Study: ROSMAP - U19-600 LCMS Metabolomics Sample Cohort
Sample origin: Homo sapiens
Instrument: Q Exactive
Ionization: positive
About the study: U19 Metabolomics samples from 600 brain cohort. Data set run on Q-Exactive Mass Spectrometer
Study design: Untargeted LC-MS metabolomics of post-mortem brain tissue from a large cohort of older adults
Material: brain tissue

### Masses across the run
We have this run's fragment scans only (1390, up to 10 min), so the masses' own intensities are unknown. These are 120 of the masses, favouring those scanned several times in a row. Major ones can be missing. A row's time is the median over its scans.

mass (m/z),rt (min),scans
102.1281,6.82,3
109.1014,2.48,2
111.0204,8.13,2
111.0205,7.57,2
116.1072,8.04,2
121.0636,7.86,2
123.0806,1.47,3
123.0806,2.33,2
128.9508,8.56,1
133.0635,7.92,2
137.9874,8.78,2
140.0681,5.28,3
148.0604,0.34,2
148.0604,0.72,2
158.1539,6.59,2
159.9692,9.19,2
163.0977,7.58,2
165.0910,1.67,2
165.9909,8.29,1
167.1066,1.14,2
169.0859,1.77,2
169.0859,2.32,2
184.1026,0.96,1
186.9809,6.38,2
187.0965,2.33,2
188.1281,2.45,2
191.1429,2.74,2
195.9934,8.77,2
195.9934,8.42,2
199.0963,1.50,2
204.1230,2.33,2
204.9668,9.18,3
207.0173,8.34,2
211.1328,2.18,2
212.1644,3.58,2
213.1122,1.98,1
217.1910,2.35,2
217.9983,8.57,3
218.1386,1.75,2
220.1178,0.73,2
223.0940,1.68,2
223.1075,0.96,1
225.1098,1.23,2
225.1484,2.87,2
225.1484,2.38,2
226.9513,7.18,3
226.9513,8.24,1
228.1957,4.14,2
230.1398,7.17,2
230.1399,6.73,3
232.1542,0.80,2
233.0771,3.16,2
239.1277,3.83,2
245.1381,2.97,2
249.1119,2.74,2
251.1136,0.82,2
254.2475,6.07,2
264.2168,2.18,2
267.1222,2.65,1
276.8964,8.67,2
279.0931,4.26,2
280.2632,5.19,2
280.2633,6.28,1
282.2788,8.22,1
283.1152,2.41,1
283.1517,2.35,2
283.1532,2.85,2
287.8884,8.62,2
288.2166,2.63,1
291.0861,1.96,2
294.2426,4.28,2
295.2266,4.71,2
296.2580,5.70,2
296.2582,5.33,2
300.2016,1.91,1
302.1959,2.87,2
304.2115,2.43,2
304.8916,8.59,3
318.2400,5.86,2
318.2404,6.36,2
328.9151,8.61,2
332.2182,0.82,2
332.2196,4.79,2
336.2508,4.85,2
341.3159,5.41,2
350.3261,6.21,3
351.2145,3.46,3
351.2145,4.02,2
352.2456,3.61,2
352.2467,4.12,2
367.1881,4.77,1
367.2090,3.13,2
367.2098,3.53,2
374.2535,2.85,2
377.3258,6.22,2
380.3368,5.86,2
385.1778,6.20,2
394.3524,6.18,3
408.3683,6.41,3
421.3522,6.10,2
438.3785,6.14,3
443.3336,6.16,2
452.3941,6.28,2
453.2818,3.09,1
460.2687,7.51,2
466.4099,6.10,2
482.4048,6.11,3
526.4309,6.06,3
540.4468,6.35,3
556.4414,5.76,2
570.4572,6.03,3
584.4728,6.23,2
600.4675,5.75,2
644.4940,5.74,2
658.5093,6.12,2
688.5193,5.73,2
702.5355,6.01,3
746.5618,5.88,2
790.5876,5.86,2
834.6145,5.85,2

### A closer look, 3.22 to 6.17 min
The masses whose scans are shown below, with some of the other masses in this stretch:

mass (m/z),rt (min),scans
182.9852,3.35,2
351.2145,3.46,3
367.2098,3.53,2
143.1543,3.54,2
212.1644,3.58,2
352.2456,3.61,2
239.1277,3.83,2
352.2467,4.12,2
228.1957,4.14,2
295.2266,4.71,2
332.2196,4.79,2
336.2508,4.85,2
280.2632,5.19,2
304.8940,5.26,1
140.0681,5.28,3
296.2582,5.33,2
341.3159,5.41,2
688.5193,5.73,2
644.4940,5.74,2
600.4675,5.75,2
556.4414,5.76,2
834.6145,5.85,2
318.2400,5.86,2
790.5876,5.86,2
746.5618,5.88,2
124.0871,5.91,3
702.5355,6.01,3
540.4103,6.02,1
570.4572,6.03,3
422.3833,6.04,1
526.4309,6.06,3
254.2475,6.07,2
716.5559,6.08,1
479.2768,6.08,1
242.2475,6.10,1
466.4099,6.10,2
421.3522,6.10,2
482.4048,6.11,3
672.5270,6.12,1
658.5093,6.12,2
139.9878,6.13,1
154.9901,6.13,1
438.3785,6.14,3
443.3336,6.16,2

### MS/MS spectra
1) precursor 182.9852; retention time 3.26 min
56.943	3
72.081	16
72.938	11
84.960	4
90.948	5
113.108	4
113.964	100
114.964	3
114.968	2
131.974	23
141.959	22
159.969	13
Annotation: Reads as inorganic or metal-containing ion. Estimated probability 0.80.

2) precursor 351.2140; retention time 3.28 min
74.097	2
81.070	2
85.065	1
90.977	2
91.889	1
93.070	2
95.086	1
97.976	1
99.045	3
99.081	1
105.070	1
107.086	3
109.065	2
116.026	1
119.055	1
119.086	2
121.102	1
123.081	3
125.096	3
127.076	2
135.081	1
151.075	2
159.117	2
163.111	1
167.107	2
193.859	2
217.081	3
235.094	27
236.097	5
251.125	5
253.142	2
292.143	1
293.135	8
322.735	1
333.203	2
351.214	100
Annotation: Best ion formula, uncertain: C18H32NaO5+. Estimated probability 0.61.
Fragment ions:
  351.214: precursor
  333.203: C18H30NaO4+ loss of H2O
  253.142: C12H22NaO4+ loss of C6H10O
  251.125: C12H20NaO4+ loss of C6H12O
  235.094: C11H16NaO4+ loss of C7H16O
  167.107: C10H15O2+ loss of C8H17NaO3
  163.111: C11H15O+
  159.117: C12H15+
  151.075: C9H11O2+
  135.081: C9H11O+
  127.076: C7H11O2+
  125.096: C8H13O+
  123.081: C8H11O+
  121.102: C9H13+
  119.086: C9H11+
  109.065: C7H9O+
  107.086: C8H11+
  105.070: C8H9+
  99.081: C6H11O+
  99.045: C5H7O2+
  95.086: C7H11+
  93.070: C7H9+
  85.065: C5H9O+
  81.070: C6H9+

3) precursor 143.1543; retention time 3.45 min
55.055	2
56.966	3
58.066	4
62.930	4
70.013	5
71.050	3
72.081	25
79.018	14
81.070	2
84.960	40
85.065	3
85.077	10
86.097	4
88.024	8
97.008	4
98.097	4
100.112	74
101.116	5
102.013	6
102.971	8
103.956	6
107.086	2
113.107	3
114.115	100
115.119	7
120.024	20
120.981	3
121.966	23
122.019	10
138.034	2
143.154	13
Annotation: Likely formula C8H18N2 ([M+H]+, ion C8H19N2+). Estimated probability 0.73.
Fragment ions:
  143.154: precursor
  100.112: C6H14N+ loss of C2H5N
  98.097: C6H12N+ loss of C2H7N
  86.097: C5H12N+ loss of C3H7N
  85.077: C4H9N2+ loss of C4H10
  72.081: C4H10N+ loss of C4H9N
  58.066: C3H8N+ loss of C5H11N

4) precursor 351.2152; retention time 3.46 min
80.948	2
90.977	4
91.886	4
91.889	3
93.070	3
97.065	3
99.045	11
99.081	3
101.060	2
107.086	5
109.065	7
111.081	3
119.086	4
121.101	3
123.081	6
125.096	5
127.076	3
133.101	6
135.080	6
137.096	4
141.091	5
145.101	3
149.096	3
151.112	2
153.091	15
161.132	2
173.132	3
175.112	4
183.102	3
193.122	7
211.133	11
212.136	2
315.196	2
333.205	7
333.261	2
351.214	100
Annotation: Losses from the precursor: H2O to 333.205. By mass alone: 173.132 C13H17+, 161.132 C12H17+, 151.112 C10H15O+, 149.096 C10H13O+, 145.101 C11H13+, 141.091 C8H13O2+, 137.096 C9H13O+, 135.080 C9H11O+, 133.101 C10H13+, 127.076 C7H11O2+, 125.096 C8H13O+, 123.081 C8H11O+, 121.101 C9H13+, 119.086 C9H11+, 111.081 C7H11O+, 109.065 C7H9O+, 107.086 C8H11+, 101.060 C5H9O2+, 99.081 C6H11O+, 99.045 C5H7O2+, 97.065 C6H9O+, 93.070 C7H9+. No formula scored well. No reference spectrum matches.

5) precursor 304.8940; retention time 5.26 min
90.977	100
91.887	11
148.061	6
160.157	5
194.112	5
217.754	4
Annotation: Reads as inorganic or metal-containing ion. Estimated probability 0.65.

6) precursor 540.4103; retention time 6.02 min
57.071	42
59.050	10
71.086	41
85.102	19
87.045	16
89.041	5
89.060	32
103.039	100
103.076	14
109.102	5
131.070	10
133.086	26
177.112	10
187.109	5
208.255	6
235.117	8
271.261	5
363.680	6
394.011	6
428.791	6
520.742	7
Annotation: Tentatively CCCCCCCCCCCCCOCCOCCOCCOCCOCCOCCOCC(=O)O or a related isomer (C27H54O9, [M+NH4]+). Estimated probability 0.65. Likely class: Carboxylic acids and derivatives.
Fragment ions:
  177.112: C8H17O4+
  133.086: C6H13O3+
  131.070: C6H11O3+
  109.102: C8H13+
  103.076: C5H11O2+
  103.039: C4H7O3+
  89.060: C4H9O2+
  87.045: C4H7O2+
  85.102: C6H13+
  71.086: C5H11+
  59.050: C3H7O+
  57.071: C4H9+

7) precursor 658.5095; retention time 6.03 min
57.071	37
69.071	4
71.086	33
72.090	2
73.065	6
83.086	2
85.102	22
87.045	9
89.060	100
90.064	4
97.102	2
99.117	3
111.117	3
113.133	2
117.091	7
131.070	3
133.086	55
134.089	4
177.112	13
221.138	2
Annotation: Tentatively C13-Alcohol-10-ethoxylate, CCCCCCCCCCCCCOCCOCCOCCOCCOCCOCCOCCOCCOCCOCCO or a related isomer (C33H68O11, [M+NH4]+). Estimated probability 0.52. Likely class: Organooxygen compounds.
Ranked candidates for C33H68O11 [M+NH4]+:
  C13-Alcohol-10-ethoxylate, CCCCCCCCCCCCCOCCOCCOCCOCCOCCOCCOCCOCCOCCOCCO 0.38
  CC(C)CCCCCCCCCCOCCOCCOCCOCCOCCOCCOCCOCCOCCOCCO 0.04
  not listed 0.58
Fragment ions:
  177.112: C8H17O4+
  133.086: C6H13O3+
  117.091: C6H13O2+
  89.060: C4H9O2+
  87.045: C4H7O2+
  85.102: C6H13+
  73.065: C4H9O+
  71.086: C5H11+
  69.071: C5H9+
  57.071: C4H9+

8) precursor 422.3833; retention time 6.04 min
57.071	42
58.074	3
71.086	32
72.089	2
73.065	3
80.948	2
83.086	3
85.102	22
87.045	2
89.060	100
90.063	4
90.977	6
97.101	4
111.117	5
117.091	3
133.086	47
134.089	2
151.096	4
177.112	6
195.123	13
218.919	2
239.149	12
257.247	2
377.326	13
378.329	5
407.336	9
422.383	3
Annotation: Tentatively 2-[2-[2-(2-pentadecoxyethoxy)ethoxy]ethoxy]ethanol, CCCCCCCCCCCCCCCOCCOCCOCCOCCO or a related isomer (C23H48O5, [M+NH4]+). Estimated probability 0.57. Likely class: Organooxygen compounds.
Fragment ions:
  422.383: precursor
  377.326: C21H45O5+ loss of C2H7N
  195.123: C8H19O5+
  151.096: C6H15O4+
  111.117: C8H15+
  85.102: C6H13+
  71.086: C5H11+
  57.071: C4H9+

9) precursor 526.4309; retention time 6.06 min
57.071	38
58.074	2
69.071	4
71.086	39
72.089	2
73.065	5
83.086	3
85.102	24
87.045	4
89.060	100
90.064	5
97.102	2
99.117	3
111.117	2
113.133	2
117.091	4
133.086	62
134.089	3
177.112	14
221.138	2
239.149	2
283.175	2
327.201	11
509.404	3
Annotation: Tentatively CCCCCCCCCCCCCOCCOCCOCCOCCOCCOCCOCCO or a related isomer (C27H56O8, [M+NH4]+). Estimated probability 0.69. Likely class: Organooxygen compounds.
Fragment ions:
  327.201: C14H31O8+ loss of C13H29N
  85.102: C6H13+
  73.065: C4H9O+
  71.086: C5H11+
  69.071: C5H9+
  57.071: C4H9+

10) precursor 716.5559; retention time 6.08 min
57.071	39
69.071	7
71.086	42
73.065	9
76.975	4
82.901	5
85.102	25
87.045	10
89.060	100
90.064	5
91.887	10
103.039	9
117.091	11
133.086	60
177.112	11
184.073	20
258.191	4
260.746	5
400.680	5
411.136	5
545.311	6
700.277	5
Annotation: By mass alone: 133.086 C6H13O3+, 117.091 C6H13O2+, 103.039 C4H7O3+, 89.060 C4H9O2+, 87.045 C4H7O2+, 85.102 C6H13+. No formula scored well. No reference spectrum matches.

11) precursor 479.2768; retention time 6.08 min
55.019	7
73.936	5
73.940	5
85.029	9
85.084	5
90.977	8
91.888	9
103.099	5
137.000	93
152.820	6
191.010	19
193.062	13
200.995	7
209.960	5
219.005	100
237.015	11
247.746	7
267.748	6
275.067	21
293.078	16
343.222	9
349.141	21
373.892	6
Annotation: Best ion formula, uncertain: C25H44KO6+. Another ion of the same compound would help confirm this. Estimated probability 0.52.
Fragment ions:
  349.141: C17H26KO5+ loss of C8H18O
  237.015: C9H10KO5+
  219.005: C9H8KO4+
  200.995: C9H6KO3+
  193.062: C9H14KO2+
  191.010: C8H8KO3+
  137.000: C5H6KO2+
  85.029: C4H5O2+
  55.019: C3H3O+

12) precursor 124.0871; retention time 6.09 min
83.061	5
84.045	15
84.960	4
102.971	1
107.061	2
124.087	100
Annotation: Best ion formula, uncertain: C6H10N3+.

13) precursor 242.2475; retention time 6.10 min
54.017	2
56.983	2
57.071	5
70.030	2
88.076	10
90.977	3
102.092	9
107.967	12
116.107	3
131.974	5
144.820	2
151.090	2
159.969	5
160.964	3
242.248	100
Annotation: The ion is C15H32NO+. This scan alone may not settle the call.

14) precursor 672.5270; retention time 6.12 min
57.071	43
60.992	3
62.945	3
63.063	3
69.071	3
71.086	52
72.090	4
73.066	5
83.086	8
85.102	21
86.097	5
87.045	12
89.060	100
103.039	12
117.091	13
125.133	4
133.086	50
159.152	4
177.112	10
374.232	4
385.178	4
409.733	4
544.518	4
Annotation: Tentatively CCCCCCCCCCCCCCOCCOCCOCCOCCOCCOCCOCCOCCOCCOCCO or a related isomer (C34H70O11, [M+NH4]+). Estimated probability 0.59. Likely class: Organooxygen compounds.
Fragment ions:
  177.112: C8H17O4+
  133.086: C6H13O3+
  117.091: C6H13O2+
  103.039: C4H7O3+
  89.060: C4H9O2+
  87.045: C4H7O2+
  85.102: C6H13+
  83.086: C6H11+
  73.066: C4H9O+
  71.086: C5H11+
  57.071: C4H9+

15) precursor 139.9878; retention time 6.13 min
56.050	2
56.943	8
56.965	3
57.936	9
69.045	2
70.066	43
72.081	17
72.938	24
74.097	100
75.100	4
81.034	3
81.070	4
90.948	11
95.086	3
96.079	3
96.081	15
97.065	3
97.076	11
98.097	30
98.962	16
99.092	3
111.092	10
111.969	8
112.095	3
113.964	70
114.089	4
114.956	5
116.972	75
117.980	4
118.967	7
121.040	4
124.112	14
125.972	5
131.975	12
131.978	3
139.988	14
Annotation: Reads as inorganic or metal-containing ion. This scan alone may not settle the call. Estimated probability 0.78.

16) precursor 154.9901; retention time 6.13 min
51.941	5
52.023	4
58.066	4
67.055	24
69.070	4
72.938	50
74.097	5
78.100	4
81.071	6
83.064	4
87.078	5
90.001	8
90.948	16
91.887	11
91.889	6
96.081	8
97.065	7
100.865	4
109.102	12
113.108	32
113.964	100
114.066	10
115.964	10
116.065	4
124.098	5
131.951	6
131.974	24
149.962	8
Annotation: Reads as iron adduct ion (FeC4H7N2O+). Estimated probability 0.94.

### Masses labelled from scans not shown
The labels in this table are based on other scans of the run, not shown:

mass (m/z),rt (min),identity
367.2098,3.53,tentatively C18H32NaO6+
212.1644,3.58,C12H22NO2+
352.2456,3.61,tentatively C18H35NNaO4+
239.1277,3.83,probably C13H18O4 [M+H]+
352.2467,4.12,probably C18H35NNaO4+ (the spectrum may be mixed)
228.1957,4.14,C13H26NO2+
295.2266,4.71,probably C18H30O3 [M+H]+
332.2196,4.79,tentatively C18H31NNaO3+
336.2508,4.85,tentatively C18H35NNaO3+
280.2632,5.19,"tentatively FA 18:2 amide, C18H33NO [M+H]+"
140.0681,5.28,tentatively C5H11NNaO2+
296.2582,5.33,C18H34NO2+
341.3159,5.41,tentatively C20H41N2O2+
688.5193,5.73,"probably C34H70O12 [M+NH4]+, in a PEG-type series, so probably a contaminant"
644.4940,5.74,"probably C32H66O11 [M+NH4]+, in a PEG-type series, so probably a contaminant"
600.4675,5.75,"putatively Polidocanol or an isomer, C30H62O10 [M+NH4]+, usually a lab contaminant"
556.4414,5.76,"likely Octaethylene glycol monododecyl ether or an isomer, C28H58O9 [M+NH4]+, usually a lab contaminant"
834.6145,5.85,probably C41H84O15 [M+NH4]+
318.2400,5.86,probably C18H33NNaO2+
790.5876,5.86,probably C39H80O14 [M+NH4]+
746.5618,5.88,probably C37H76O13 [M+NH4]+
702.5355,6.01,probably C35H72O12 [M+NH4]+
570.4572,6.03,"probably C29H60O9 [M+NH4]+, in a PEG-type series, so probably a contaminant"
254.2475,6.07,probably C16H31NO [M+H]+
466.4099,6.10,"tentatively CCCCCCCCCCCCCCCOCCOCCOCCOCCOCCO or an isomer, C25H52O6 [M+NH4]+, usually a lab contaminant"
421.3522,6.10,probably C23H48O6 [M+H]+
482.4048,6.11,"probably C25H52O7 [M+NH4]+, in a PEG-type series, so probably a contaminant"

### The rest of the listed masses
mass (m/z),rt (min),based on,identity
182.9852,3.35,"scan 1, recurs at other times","probably an inorganic or metal-containing ion (perhaps background, or a peak's tail)"
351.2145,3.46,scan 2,tentatively C18H32NaO5+
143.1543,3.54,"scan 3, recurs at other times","probably C8H18N2 [M+H]+ (perhaps background, or a peak's tail)"
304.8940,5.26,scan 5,probably an inorganic or metal-containing ion
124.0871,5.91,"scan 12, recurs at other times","tentatively C6H10N3+ (perhaps background, or a peak's tail)"
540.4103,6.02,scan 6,"tentatively CCCCCCCCCCCCCOCCOCCOCCOCCOCCOCCOCC(=O)O or an isomer, C27H54O9 [M+NH4]+, usually a lab contaminant"
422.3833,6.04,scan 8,"tentatively 2-[2-[2-(2-pentadecoxyethoxy)ethoxy]ethoxy]ethanol or an isomer, C23H48O5 [M+NH4]+, usually a lab contaminant"
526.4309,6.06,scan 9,"tentatively CCCCCCCCCCCCCOCCOCCOCCOCCOCCOCCOCCO or an isomer, C27H56O8 [M+NH4]+, usually a lab contaminant"
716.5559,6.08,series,"probably an ethoxylated polymer, in a series 44.026 Da apart in neutral mass"
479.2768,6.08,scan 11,tentatively C25H44KO6+
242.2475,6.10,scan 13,probably C15H32NO+
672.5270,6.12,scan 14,"tentatively CCCCCCCCCCCCCCOCCOCCOCCOCCOCCOCCOCCOCCOCCOCCO or an isomer, C34H70O11 [M+NH4]+, usually a lab contaminant"
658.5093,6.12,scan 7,"tentatively C13-Alcohol-10-ethoxylate or an isomer, C33H68O11 [M+NH4]+, usually a lab contaminant"
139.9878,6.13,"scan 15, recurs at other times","probably an inorganic or metal-containing ion (perhaps background, or a peak's tail)"
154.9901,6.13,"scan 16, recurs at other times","probably an iron adduct ion (perhaps background, or a peak's tail)"
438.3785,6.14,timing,probably [M+NH4]+ of the molecule that gives 421.3522 (C23H48O6)
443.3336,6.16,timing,probably [M+Na]+ of the molecule that gives 421.3522 (C23H48O6)

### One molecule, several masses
- At 6.10 min, 3 masses probably come from one molecule, C23H48O6: 421.3522 [M+H]+, 443.3336 [M+Na]+ and 438.3785 [M+NH4]+.